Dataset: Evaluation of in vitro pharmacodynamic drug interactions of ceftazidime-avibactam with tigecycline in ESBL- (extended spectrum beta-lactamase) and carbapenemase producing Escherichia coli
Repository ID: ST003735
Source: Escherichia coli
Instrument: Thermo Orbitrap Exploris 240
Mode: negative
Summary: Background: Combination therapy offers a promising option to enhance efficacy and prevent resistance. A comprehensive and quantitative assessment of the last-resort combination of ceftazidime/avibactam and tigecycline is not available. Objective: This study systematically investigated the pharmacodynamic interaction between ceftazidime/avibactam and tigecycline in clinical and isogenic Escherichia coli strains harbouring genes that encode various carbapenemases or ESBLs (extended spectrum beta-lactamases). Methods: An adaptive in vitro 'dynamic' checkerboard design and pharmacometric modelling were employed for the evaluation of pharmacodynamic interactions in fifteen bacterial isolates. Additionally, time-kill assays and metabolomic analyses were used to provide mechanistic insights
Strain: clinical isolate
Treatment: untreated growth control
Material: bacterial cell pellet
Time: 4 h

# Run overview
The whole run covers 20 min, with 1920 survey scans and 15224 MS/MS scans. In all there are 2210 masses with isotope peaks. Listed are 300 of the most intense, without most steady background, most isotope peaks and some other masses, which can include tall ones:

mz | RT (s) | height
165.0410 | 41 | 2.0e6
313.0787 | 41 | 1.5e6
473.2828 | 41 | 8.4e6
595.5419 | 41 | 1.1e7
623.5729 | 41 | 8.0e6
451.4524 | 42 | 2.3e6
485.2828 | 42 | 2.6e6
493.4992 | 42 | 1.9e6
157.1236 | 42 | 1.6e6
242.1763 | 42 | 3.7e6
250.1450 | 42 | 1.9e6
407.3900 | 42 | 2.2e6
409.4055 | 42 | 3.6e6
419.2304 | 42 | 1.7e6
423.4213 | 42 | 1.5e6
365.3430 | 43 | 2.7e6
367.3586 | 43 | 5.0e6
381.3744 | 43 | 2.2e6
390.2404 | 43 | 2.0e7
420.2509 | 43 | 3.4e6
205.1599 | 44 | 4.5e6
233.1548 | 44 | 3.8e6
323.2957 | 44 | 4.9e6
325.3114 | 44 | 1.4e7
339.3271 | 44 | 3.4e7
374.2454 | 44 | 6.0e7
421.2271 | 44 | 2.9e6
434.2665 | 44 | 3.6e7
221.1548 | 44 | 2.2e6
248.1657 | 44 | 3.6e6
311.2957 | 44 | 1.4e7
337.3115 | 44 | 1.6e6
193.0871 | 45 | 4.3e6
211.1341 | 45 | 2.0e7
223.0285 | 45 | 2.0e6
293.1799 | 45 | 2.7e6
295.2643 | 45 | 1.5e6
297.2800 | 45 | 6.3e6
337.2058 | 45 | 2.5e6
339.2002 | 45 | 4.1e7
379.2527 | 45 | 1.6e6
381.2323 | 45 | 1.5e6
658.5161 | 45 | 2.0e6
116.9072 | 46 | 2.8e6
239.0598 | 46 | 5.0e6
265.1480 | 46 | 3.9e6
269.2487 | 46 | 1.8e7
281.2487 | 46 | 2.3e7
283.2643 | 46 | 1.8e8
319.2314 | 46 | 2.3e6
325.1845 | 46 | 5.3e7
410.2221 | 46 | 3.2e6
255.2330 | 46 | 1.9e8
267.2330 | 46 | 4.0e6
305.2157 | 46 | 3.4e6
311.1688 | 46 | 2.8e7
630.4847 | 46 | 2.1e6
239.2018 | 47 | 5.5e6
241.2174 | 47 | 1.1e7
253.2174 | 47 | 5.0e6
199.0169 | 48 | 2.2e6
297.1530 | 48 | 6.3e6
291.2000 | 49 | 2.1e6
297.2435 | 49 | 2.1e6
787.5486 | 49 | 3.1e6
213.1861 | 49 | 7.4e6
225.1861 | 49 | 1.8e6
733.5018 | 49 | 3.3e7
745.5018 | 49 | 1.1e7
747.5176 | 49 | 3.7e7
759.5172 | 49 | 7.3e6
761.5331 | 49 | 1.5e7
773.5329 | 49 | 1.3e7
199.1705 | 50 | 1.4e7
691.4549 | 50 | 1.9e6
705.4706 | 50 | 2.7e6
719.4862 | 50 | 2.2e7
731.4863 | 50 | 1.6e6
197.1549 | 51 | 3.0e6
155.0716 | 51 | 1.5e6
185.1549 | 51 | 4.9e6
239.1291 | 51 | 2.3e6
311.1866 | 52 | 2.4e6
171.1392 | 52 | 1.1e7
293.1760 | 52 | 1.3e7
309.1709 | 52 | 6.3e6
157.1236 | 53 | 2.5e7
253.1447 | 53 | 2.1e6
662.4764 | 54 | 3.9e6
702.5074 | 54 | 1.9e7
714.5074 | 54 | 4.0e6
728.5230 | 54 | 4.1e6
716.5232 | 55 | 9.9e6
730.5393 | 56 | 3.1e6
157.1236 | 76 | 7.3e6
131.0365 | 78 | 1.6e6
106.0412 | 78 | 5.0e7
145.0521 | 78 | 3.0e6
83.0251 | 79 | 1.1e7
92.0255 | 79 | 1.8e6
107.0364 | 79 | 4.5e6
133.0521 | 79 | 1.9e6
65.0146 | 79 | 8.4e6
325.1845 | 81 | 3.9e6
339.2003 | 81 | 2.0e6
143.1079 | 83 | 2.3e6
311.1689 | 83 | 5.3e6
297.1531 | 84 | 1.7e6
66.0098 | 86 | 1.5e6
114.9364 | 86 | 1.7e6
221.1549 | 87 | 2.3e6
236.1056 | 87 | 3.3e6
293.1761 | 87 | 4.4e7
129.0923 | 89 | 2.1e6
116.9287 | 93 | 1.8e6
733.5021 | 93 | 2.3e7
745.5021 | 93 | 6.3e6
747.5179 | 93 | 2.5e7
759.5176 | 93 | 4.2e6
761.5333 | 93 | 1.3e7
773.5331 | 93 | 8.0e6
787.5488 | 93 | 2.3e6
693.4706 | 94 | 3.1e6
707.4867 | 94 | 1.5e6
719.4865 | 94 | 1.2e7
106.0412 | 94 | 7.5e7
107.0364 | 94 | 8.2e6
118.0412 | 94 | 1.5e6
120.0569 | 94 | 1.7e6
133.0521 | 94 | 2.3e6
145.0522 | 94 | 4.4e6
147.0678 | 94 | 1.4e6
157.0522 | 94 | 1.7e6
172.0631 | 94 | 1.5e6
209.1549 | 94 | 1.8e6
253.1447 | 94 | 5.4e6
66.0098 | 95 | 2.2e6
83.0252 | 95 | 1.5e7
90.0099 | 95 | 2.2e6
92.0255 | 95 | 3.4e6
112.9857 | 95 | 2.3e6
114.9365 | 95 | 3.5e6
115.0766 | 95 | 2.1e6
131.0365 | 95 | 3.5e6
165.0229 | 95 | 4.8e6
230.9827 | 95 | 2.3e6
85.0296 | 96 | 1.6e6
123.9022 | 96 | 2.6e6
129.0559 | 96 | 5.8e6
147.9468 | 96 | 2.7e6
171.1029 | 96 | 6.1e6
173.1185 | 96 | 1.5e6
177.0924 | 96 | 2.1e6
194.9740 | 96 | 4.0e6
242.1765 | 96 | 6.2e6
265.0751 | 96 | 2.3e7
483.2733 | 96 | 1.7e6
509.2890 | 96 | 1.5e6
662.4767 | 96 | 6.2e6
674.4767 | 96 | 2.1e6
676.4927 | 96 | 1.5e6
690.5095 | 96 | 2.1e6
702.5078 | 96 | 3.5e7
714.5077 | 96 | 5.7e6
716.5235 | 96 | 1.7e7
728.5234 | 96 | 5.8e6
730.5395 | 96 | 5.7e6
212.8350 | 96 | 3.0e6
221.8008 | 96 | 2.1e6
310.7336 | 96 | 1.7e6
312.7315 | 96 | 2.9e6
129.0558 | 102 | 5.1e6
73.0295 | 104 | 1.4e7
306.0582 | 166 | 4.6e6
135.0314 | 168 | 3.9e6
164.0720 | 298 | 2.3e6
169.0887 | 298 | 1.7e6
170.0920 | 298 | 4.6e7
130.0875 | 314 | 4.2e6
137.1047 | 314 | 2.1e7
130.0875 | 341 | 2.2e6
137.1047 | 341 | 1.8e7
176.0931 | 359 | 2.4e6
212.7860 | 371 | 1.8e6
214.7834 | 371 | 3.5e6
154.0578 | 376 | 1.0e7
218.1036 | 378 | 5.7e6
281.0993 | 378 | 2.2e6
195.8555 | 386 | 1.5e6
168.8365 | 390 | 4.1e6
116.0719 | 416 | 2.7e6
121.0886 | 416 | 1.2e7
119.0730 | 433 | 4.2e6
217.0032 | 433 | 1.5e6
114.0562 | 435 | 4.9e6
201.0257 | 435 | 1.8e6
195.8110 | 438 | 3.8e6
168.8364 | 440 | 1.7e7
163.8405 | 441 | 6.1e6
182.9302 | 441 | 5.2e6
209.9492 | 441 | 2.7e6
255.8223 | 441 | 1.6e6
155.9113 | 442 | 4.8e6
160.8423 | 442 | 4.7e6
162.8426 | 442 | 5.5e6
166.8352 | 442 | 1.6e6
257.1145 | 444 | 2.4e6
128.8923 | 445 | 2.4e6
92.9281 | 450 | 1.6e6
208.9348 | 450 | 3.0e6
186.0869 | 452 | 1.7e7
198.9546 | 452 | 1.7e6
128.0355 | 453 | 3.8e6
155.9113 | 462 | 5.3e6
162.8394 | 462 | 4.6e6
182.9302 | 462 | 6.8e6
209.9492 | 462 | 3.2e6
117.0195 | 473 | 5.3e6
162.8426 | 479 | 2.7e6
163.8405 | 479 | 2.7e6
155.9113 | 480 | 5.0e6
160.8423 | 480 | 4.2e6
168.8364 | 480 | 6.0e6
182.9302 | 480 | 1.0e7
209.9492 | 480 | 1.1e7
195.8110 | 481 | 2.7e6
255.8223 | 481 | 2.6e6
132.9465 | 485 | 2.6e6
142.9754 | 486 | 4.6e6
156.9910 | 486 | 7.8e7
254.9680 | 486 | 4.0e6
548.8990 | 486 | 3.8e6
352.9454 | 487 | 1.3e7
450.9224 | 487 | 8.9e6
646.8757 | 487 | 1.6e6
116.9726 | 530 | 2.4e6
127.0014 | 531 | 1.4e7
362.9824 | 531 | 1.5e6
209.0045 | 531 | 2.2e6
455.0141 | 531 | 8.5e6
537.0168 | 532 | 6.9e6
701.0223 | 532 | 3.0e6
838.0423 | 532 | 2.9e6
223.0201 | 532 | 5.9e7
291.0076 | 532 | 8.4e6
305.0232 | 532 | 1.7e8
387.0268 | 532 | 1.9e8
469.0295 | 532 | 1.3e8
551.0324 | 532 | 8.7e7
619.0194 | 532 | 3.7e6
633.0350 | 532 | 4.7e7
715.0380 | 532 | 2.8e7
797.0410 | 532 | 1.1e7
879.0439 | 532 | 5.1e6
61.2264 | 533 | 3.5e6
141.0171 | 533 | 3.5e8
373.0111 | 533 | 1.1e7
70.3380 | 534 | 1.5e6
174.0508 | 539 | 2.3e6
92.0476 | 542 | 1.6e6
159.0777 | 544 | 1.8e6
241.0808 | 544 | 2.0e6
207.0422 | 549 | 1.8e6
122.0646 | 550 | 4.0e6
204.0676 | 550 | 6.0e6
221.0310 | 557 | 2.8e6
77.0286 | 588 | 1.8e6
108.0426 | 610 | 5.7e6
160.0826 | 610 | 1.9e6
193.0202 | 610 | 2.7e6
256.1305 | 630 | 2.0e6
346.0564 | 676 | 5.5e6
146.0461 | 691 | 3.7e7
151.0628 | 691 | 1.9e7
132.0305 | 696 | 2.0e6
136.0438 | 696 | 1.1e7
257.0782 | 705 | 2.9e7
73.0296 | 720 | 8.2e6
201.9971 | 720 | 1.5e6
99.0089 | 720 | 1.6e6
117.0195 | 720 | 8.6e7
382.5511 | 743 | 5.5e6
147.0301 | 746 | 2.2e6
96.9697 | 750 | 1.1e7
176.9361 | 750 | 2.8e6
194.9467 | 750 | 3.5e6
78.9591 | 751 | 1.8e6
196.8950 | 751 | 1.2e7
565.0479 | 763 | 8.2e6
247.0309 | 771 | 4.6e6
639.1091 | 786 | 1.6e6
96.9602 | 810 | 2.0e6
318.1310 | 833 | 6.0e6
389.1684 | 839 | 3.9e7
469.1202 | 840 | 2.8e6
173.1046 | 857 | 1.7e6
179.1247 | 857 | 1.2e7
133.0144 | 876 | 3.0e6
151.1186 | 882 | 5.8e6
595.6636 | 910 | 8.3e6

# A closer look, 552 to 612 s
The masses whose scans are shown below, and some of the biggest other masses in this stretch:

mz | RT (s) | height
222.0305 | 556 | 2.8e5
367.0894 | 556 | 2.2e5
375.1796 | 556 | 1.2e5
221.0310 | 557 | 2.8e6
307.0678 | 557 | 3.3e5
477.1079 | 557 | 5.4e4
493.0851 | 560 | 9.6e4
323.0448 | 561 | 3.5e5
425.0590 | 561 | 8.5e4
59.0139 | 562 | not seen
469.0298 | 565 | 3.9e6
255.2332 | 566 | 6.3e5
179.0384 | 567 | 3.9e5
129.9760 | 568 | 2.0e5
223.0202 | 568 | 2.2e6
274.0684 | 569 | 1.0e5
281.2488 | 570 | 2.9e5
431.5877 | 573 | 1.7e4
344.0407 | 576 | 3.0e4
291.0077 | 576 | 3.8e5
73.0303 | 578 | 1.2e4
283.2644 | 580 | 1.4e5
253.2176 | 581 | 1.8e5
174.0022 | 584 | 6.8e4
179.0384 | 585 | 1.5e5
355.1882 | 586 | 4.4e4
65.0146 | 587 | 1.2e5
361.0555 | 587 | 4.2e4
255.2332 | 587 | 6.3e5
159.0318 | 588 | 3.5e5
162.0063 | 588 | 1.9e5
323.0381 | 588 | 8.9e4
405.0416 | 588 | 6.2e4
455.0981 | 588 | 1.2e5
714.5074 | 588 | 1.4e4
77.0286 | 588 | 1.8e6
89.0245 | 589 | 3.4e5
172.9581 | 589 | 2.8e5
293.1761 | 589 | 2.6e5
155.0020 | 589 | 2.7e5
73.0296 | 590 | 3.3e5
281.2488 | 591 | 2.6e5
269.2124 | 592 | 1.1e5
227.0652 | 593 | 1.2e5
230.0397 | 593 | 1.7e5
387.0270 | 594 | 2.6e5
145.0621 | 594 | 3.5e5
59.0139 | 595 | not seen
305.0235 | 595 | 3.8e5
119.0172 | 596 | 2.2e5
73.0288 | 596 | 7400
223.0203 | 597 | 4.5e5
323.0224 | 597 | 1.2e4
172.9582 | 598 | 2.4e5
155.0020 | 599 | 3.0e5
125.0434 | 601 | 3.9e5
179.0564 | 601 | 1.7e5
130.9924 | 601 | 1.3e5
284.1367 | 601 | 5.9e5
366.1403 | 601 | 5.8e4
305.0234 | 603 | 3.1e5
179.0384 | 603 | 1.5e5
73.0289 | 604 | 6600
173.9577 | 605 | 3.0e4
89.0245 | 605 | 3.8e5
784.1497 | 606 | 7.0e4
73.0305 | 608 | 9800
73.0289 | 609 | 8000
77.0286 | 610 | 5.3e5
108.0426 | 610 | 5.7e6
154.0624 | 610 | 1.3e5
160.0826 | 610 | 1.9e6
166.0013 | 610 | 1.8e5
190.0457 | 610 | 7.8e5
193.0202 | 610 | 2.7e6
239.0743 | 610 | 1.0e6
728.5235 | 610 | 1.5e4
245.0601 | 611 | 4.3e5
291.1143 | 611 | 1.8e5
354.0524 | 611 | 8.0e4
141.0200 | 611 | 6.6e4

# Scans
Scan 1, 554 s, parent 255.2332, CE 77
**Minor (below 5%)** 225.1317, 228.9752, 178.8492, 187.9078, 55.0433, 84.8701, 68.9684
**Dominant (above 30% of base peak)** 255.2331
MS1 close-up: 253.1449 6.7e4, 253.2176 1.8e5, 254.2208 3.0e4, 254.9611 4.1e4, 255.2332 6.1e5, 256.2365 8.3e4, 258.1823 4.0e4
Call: Ion formula probably C16H31O2-.

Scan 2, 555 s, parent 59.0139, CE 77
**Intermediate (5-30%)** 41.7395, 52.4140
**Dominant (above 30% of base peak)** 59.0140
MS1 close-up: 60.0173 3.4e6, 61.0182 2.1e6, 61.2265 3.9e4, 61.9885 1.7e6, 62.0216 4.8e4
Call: Composition C2H3O2-; not identified further. This scan alone may not settle the call.

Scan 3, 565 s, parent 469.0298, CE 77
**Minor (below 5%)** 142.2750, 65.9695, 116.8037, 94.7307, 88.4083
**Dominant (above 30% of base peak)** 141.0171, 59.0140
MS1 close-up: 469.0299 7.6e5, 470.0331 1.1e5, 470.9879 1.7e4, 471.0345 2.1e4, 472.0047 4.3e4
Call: Probably not a sample metabolite as such: salt cluster ion, C12H18O12Na5-.

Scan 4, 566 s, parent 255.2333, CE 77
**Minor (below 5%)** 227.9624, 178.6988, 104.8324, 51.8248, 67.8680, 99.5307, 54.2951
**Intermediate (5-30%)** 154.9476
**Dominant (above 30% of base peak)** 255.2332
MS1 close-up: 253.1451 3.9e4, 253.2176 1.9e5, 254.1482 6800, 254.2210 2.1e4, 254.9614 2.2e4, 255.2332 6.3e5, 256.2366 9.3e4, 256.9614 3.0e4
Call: Composition C16H31O2-; not identified further. This scan alone may not settle the call.

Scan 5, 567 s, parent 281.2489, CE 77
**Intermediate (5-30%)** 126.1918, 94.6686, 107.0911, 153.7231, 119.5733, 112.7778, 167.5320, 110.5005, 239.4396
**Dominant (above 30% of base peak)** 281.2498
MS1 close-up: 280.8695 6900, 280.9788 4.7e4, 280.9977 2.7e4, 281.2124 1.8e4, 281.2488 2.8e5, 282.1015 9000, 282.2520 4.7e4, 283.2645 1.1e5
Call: Composition C18H33O2-; not identified further. This scan alone may not settle the call.

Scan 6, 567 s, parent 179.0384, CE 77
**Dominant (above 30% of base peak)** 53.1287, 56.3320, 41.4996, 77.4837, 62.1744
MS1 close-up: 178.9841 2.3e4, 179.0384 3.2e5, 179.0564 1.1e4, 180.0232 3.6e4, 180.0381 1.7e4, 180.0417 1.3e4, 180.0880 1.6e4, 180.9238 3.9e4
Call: Ion formula probably C6H11O4S-. This scan alone may not settle the call. Much of the strong signal is not assigned to this ion.

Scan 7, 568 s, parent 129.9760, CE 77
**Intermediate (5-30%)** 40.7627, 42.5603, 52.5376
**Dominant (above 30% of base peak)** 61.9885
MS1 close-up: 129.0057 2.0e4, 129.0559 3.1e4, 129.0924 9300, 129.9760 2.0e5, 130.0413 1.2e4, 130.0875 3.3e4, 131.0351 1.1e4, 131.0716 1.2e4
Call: Probably not a sample metabolite as such: salt cluster ion, CHNO5Na-. This scan alone may not settle the call.

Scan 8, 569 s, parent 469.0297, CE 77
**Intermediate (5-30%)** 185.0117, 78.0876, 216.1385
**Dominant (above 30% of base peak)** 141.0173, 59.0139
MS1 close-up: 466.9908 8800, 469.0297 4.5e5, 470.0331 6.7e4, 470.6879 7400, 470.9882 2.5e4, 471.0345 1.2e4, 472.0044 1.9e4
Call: Probably not a sample metabolite as such: salt cluster ion, C12H18O12Na5-.

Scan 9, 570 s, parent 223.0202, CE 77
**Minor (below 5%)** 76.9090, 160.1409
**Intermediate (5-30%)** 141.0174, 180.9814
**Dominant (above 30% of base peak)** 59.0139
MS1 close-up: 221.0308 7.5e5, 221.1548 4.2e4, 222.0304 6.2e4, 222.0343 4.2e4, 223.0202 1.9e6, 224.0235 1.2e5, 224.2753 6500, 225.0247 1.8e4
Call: Probably not a sample metabolite as such: salt cluster ion, C6H9O6Na2-.

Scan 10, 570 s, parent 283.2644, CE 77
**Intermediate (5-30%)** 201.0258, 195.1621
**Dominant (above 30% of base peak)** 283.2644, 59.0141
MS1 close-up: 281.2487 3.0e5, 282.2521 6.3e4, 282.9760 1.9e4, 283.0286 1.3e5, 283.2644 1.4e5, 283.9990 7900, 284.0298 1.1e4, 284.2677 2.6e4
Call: C18H35O2-; most likely C18H36O2 as [M-H]-. No structure assigned. The spectrum may be mixed.

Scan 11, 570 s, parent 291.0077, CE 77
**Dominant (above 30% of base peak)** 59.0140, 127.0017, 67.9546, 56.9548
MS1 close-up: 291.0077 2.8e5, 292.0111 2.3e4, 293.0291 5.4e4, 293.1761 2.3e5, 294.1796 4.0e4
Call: Ion formula probably C7H14Cl2N2O4P-. Much of the strong signal is not assigned to this ion.

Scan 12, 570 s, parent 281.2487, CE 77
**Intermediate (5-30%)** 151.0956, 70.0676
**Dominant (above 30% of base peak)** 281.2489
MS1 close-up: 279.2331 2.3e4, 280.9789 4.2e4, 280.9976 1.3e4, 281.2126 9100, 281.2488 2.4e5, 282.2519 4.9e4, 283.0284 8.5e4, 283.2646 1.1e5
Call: Ion formula probably C18H33O2-. This scan alone may not settle the call.

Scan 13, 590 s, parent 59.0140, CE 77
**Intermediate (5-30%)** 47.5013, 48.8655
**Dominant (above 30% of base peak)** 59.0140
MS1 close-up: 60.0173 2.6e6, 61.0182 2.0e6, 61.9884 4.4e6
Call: Composition C2H3O2-; not identified further. This scan alone may not settle the call.

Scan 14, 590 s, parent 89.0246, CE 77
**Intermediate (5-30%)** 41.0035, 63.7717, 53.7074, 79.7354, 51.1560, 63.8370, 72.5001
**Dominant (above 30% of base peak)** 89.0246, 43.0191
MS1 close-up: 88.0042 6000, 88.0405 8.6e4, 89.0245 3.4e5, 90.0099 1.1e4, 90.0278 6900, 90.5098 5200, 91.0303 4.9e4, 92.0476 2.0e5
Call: Composition C3H5O3-; not identified further.
Peak formulas, by exact mass:
89.0246: C3H5O3- precursor
43.0191: C2H3O- loss of CH2O2
41.0035: C2HO- loss of CH4O2

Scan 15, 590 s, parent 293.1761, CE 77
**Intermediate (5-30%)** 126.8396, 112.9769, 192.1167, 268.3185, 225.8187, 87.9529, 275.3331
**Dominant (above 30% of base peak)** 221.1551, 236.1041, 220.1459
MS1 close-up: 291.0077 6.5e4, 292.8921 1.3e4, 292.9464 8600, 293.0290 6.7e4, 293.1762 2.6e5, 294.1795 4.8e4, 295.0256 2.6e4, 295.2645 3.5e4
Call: Composition C17H25O4-; not identified further. This scan alone may not settle the call.

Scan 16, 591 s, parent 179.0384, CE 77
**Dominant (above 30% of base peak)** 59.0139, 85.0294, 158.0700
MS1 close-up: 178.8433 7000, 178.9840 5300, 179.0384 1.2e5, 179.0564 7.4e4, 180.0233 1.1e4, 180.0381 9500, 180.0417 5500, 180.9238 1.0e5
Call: C6H11O4S-; most likely C6H12O4S as [M-H]-. No structure assigned.
Peak formulas, by exact mass:
85.0294: C4H5O2- loss of C2H6O2S
59.0139: C2H3O2-
Structure candidates for C6H12O4S [M-H]-, most likely first:
6-(hydroxymethyl)-2-sulfanyloxane-3,4-diol, OCC1CC(O)C(O)C(S)O1 0.08
CC(O)(C=S)C(O)C(O)CO 0.05
OCC(O)C1OCC(O)C1S 0.04
something else 0.83

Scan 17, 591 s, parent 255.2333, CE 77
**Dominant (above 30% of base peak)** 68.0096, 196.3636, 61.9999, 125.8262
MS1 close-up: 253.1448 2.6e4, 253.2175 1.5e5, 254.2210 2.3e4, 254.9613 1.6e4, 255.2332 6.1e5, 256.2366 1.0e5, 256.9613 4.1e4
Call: Composition C16H31O2-; not identified further. This scan alone may not settle the call. Much of the strong signal is not assigned to this ion.

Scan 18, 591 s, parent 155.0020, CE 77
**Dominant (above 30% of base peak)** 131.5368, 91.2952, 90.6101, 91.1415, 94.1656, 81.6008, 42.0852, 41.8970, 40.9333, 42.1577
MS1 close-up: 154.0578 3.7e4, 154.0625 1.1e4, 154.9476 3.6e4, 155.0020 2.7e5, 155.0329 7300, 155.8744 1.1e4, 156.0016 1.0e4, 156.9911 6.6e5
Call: Ion formula probably C3H7O5S-. This scan alone may not settle the call. Much of the strong signal is not assigned to this ion.

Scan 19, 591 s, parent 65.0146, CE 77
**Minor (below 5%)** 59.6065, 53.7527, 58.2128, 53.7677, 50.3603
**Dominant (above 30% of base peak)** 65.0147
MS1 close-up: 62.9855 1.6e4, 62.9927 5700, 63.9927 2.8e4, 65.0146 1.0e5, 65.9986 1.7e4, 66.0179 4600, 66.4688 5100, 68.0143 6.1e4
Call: Composition C3HN2-; not identified further. This scan alone may not settle the call.

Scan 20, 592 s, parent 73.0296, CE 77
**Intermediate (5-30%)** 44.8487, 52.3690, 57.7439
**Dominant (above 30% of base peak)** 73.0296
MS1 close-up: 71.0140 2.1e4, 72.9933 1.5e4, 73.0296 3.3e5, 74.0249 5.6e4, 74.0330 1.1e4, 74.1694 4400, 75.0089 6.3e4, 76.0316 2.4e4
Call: Composition C3H5O2-; not identified further. This scan alone may not settle the call.

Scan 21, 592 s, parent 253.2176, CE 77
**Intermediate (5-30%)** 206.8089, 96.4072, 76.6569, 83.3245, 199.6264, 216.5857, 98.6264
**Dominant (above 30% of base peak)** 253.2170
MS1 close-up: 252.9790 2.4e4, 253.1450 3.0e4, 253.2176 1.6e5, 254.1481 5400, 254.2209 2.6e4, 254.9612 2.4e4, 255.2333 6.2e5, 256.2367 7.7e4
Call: Composition C16H29O2-; not identified further. This scan alone may not settle the call. Much of the strong signal is not assigned to this ion.

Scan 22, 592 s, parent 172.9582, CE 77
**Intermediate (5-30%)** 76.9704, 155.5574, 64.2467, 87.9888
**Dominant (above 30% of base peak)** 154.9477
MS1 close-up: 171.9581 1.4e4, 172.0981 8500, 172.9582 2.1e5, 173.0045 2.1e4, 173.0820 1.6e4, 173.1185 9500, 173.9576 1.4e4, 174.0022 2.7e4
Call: Composition C2H5O5S2-; not identified further. This scan alone may not settle the call.
Peak formulas, by exact mass:
154.9477: C2H3O4S2- loss of H2O
76.9704: CHO2S- loss of CH4O3S

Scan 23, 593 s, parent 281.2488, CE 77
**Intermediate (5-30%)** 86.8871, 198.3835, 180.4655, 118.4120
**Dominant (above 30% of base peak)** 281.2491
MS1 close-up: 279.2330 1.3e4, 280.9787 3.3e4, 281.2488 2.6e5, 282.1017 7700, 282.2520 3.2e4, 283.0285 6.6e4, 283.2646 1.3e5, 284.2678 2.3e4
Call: Composition C18H33O2-; not identified further. This scan alone may not settle the call.

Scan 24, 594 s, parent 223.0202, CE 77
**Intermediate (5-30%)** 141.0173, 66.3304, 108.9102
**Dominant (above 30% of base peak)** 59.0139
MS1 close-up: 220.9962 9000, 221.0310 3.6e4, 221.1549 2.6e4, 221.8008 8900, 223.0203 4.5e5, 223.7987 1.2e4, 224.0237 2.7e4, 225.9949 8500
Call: Probably not a sample metabolite as such: salt cluster ion, C6H9O6Na2-. This scan alone may not settle the call.

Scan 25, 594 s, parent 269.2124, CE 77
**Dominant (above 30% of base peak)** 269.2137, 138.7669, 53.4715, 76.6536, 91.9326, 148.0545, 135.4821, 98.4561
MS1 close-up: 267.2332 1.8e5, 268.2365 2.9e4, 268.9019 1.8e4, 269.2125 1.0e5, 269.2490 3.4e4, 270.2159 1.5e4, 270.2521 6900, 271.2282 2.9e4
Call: Composition C16H29O3-; not identified further. Possibly formed in the source. Much of the strong signal is not assigned to this ion.

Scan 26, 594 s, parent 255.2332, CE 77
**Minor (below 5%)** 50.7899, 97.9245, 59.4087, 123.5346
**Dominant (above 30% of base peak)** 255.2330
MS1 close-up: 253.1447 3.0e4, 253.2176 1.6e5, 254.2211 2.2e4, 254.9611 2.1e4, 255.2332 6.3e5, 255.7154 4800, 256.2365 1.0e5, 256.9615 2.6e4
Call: Composition C16H31O2-; not identified further. This scan alone may not settle the call.

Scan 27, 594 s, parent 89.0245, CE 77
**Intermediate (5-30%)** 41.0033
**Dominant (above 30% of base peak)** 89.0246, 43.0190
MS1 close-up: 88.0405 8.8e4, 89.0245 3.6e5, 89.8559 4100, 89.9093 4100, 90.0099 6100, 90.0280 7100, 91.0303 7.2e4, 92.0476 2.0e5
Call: Composition C3H5O3-; not identified further.
Peak formulas, by exact mass:
89.0246: C3H5O3- precursor
43.0190: C2H3O- loss of CH2O2
41.0033: C2HO- loss of CH4O2

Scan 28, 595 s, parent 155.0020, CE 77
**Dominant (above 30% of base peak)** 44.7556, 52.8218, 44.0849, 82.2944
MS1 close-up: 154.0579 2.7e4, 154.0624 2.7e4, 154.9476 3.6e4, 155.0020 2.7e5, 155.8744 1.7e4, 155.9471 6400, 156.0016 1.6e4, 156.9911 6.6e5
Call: Ion formula probably C3H7O5S-. This scan alone may not settle the call.

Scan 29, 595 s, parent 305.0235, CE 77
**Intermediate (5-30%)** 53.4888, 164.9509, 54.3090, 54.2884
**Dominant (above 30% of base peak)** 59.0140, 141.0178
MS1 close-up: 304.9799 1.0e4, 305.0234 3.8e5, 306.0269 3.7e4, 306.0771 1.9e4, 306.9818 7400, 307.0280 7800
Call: Probably not a sample metabolite as such: salt cluster ion, C8H12O8Na3-. This scan alone may not settle the call.

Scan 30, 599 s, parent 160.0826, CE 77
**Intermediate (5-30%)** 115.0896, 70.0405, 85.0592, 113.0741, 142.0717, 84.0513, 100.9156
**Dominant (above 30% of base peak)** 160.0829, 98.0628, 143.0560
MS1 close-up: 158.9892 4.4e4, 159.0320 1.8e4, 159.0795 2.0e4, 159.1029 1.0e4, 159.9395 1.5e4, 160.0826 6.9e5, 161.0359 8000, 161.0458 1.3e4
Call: Neutral losses: NH3 to 143.0560, H2O to 142.0717.

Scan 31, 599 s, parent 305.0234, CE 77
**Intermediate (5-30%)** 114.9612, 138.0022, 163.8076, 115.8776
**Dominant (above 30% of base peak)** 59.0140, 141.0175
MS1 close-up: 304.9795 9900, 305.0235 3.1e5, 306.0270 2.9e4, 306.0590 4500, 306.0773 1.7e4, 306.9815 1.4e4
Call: Probably not a sample metabolite as such: salt cluster ion, C8H12O8Na3-. This scan alone may not settle the call.

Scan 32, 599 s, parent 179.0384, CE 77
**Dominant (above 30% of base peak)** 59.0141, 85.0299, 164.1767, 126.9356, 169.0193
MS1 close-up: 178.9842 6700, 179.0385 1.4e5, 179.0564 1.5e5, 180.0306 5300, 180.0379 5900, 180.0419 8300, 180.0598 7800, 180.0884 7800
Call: C6H11O4S-; most likely C6H12O4S as [M-H]-. No structure assigned. The spectrum may be mixed.
Peak formulas, by exact mass:
85.0299: C4H5O2- loss of C2H6O2S
59.0141: C2H3O2-
Structure candidates for C6H12O4S [M-H]-, most likely first:
6-methylsulfanyloxane-2,3,4-triol, CSC1CC(O)C(O)C(O)O1 0.06
2,4,5,6-tetrahydroxyhexane-3-thione, CC(O)C(=S)C(O)C(O)CO 0.04
something else 0.90

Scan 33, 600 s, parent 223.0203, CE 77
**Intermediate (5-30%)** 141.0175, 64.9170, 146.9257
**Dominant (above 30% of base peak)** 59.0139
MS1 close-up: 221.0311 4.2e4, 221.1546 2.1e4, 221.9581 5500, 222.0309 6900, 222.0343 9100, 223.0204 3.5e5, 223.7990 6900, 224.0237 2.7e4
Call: Probably not a sample metabolite as such: salt cluster ion, C6H9O6Na2-. This scan alone may not settle the call.

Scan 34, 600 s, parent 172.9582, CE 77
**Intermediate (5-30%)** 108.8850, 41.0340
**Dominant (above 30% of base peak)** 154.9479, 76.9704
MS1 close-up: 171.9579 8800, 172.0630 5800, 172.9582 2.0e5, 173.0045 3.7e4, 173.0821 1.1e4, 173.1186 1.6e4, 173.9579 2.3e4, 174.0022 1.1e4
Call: Ion formula probably C2H5O5S2-.
Peak formulas, by exact mass:
154.9479: C2H3O4S2- loss of H2O
76.9704: CHO2S- loss of CH4O3S

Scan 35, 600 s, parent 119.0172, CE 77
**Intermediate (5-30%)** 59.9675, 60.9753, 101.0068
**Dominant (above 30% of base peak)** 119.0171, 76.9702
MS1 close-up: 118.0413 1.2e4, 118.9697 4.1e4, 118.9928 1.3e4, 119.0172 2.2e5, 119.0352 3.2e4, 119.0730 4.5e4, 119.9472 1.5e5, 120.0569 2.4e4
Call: Ion formula probably C4H7O2S-. Class: Sulfonyls.
Peak formulas, by exact mass:
119.0171: C4H7O2S- precursor
101.0068: C4H5OS- loss of H2O
76.9702: CHO2S- loss of C3H6
60.9753: CHOS- loss of C3H6O

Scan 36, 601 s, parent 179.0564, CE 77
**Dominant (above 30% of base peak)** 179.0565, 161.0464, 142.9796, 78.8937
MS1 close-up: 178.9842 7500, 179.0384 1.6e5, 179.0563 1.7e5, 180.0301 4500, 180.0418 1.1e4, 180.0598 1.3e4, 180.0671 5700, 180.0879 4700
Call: C6H11O6-; most likely C6H12O6 as [M-H]-. No structure assigned.

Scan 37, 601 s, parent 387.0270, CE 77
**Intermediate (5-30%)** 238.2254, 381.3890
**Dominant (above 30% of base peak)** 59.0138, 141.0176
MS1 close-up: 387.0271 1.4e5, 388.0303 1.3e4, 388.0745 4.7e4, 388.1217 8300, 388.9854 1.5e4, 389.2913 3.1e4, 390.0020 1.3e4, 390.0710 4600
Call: Probably not a sample metabolite as such: salt cluster ion, C10H15O10Na4-. This scan alone may not settle the call.

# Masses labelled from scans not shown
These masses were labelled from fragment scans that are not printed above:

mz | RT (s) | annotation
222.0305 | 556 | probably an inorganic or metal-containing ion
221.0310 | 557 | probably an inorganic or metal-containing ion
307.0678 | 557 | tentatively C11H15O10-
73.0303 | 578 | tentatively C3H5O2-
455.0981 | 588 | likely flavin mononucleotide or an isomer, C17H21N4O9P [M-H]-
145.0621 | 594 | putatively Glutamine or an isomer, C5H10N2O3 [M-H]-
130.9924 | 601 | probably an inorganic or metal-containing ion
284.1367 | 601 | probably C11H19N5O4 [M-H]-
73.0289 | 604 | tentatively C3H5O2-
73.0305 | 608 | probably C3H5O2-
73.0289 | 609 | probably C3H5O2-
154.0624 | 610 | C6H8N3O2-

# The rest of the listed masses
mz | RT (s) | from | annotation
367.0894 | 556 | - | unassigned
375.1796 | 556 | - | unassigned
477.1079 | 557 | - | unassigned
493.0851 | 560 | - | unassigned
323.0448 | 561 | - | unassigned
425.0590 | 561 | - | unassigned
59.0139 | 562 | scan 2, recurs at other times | probably C2H3O2- (not in the survey scan, so doubtful) (perhaps background, or a peak's tail)
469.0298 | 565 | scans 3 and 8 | probably a salt cluster ion
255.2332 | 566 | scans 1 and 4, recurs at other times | tentatively C16H31O2- (perhaps background, or a peak's tail)
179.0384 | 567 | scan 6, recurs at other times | tentatively C6H11O4S- (the spectrum may be mixed) (perhaps background, or a peak's tail)
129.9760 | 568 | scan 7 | probably a salt cluster ion
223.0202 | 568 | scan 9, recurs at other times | probably a salt cluster ion (perhaps background, or a peak's tail)
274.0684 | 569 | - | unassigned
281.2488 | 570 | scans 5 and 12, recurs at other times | probably C18H33O2- (perhaps background, or a peak's tail)
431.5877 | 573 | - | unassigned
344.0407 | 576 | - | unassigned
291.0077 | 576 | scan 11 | tentatively C7H14Cl2N2O4P- (the spectrum may be mixed)
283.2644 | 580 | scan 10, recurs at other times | probably C18H36O2 [M-H]- (the spectrum may be mixed) (perhaps background, or a peak's tail)
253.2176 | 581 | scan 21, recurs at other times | probably C16H29O2- (the spectrum may be mixed) (perhaps background, or a peak's tail)
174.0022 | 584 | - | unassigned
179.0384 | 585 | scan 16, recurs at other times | probably C6H12O4S [M-H]- (perhaps background, or a peak's tail)
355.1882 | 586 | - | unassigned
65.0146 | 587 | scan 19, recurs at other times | probably C3HN2- (perhaps background, or a peak's tail)
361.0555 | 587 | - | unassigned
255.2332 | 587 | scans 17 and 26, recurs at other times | probably C16H31O2- (the spectrum may be mixed) (perhaps background, or a peak's tail)
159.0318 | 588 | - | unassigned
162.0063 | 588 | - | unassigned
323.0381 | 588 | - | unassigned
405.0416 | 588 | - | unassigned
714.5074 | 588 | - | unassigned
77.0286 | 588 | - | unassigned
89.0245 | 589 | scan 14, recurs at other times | C3H5O3- (perhaps background, or a peak's tail)
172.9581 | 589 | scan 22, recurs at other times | probably C2H5O5S2- (perhaps background, or a peak's tail)
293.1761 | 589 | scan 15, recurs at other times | probably C17H25O4- (perhaps background, or a peak's tail)
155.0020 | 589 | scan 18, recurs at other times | tentatively C3H7O5S- (the spectrum may be mixed) (perhaps background, or a peak's tail)
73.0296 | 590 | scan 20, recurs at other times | probably C3H5O2- (perhaps background, or a peak's tail)
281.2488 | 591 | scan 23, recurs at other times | probably C18H33O2- (perhaps background, or a peak's tail)
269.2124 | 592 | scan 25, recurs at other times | probably C16H29O3- (the spectrum may be mixed) (perhaps background, or a peak's tail)
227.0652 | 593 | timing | probably [M-H+CH3COONa]- of the molecule that gives 145.0621 (putatively Glutamine or an isomer)
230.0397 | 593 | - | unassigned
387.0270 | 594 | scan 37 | probably a salt cluster ion
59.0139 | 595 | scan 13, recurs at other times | probably C2H3O2- (not in the survey scan, so doubtful) (perhaps background, or a peak's tail)
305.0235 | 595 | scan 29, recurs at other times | probably a salt cluster ion (perhaps background, or a peak's tail)
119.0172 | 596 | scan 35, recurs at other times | tentatively C4H7O2S- (perhaps background, or a peak's tail)
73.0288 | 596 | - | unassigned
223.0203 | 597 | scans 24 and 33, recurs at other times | probably a salt cluster ion (perhaps background, or a peak's tail)
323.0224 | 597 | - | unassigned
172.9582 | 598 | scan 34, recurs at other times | tentatively C2H5O5S2- (perhaps background, or a peak's tail)
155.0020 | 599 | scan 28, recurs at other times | tentatively C3H7O5S- (perhaps background, or a peak's tail)
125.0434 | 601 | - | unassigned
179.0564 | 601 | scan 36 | probably C6H12O6 [M-H]-
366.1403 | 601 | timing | probably [M-H+CH3COONa]- of the molecule that gives 284.1367 (C11H19N5O4)
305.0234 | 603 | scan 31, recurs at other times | probably a salt cluster ion (perhaps background, or a peak's tail)
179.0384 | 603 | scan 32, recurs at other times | probably C6H12O4S [M-H]- (the spectrum may be mixed) (perhaps background, or a peak's tail)
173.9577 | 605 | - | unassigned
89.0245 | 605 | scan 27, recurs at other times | C3H5O3- (perhaps background, or a peak's tail)
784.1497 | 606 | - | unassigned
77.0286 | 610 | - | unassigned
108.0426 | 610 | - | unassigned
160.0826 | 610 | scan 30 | unassigned
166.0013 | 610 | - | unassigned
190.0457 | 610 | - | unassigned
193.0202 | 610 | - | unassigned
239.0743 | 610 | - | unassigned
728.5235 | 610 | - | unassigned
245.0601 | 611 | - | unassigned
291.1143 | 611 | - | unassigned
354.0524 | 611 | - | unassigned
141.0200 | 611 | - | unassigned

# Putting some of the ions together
- At 594 s, 2 masses probably come from one molecule, putatively Glutamine or an isomer (C5H10N2O3): 145.0621 [M-H]- and 227.0652 [M-H+CH3COONa]-.
- At 601 s, 2 masses probably come from one molecule, C11H19N5O4: 284.1367 [M-H]- and 366.1403 [M-H+CH3COONa]-.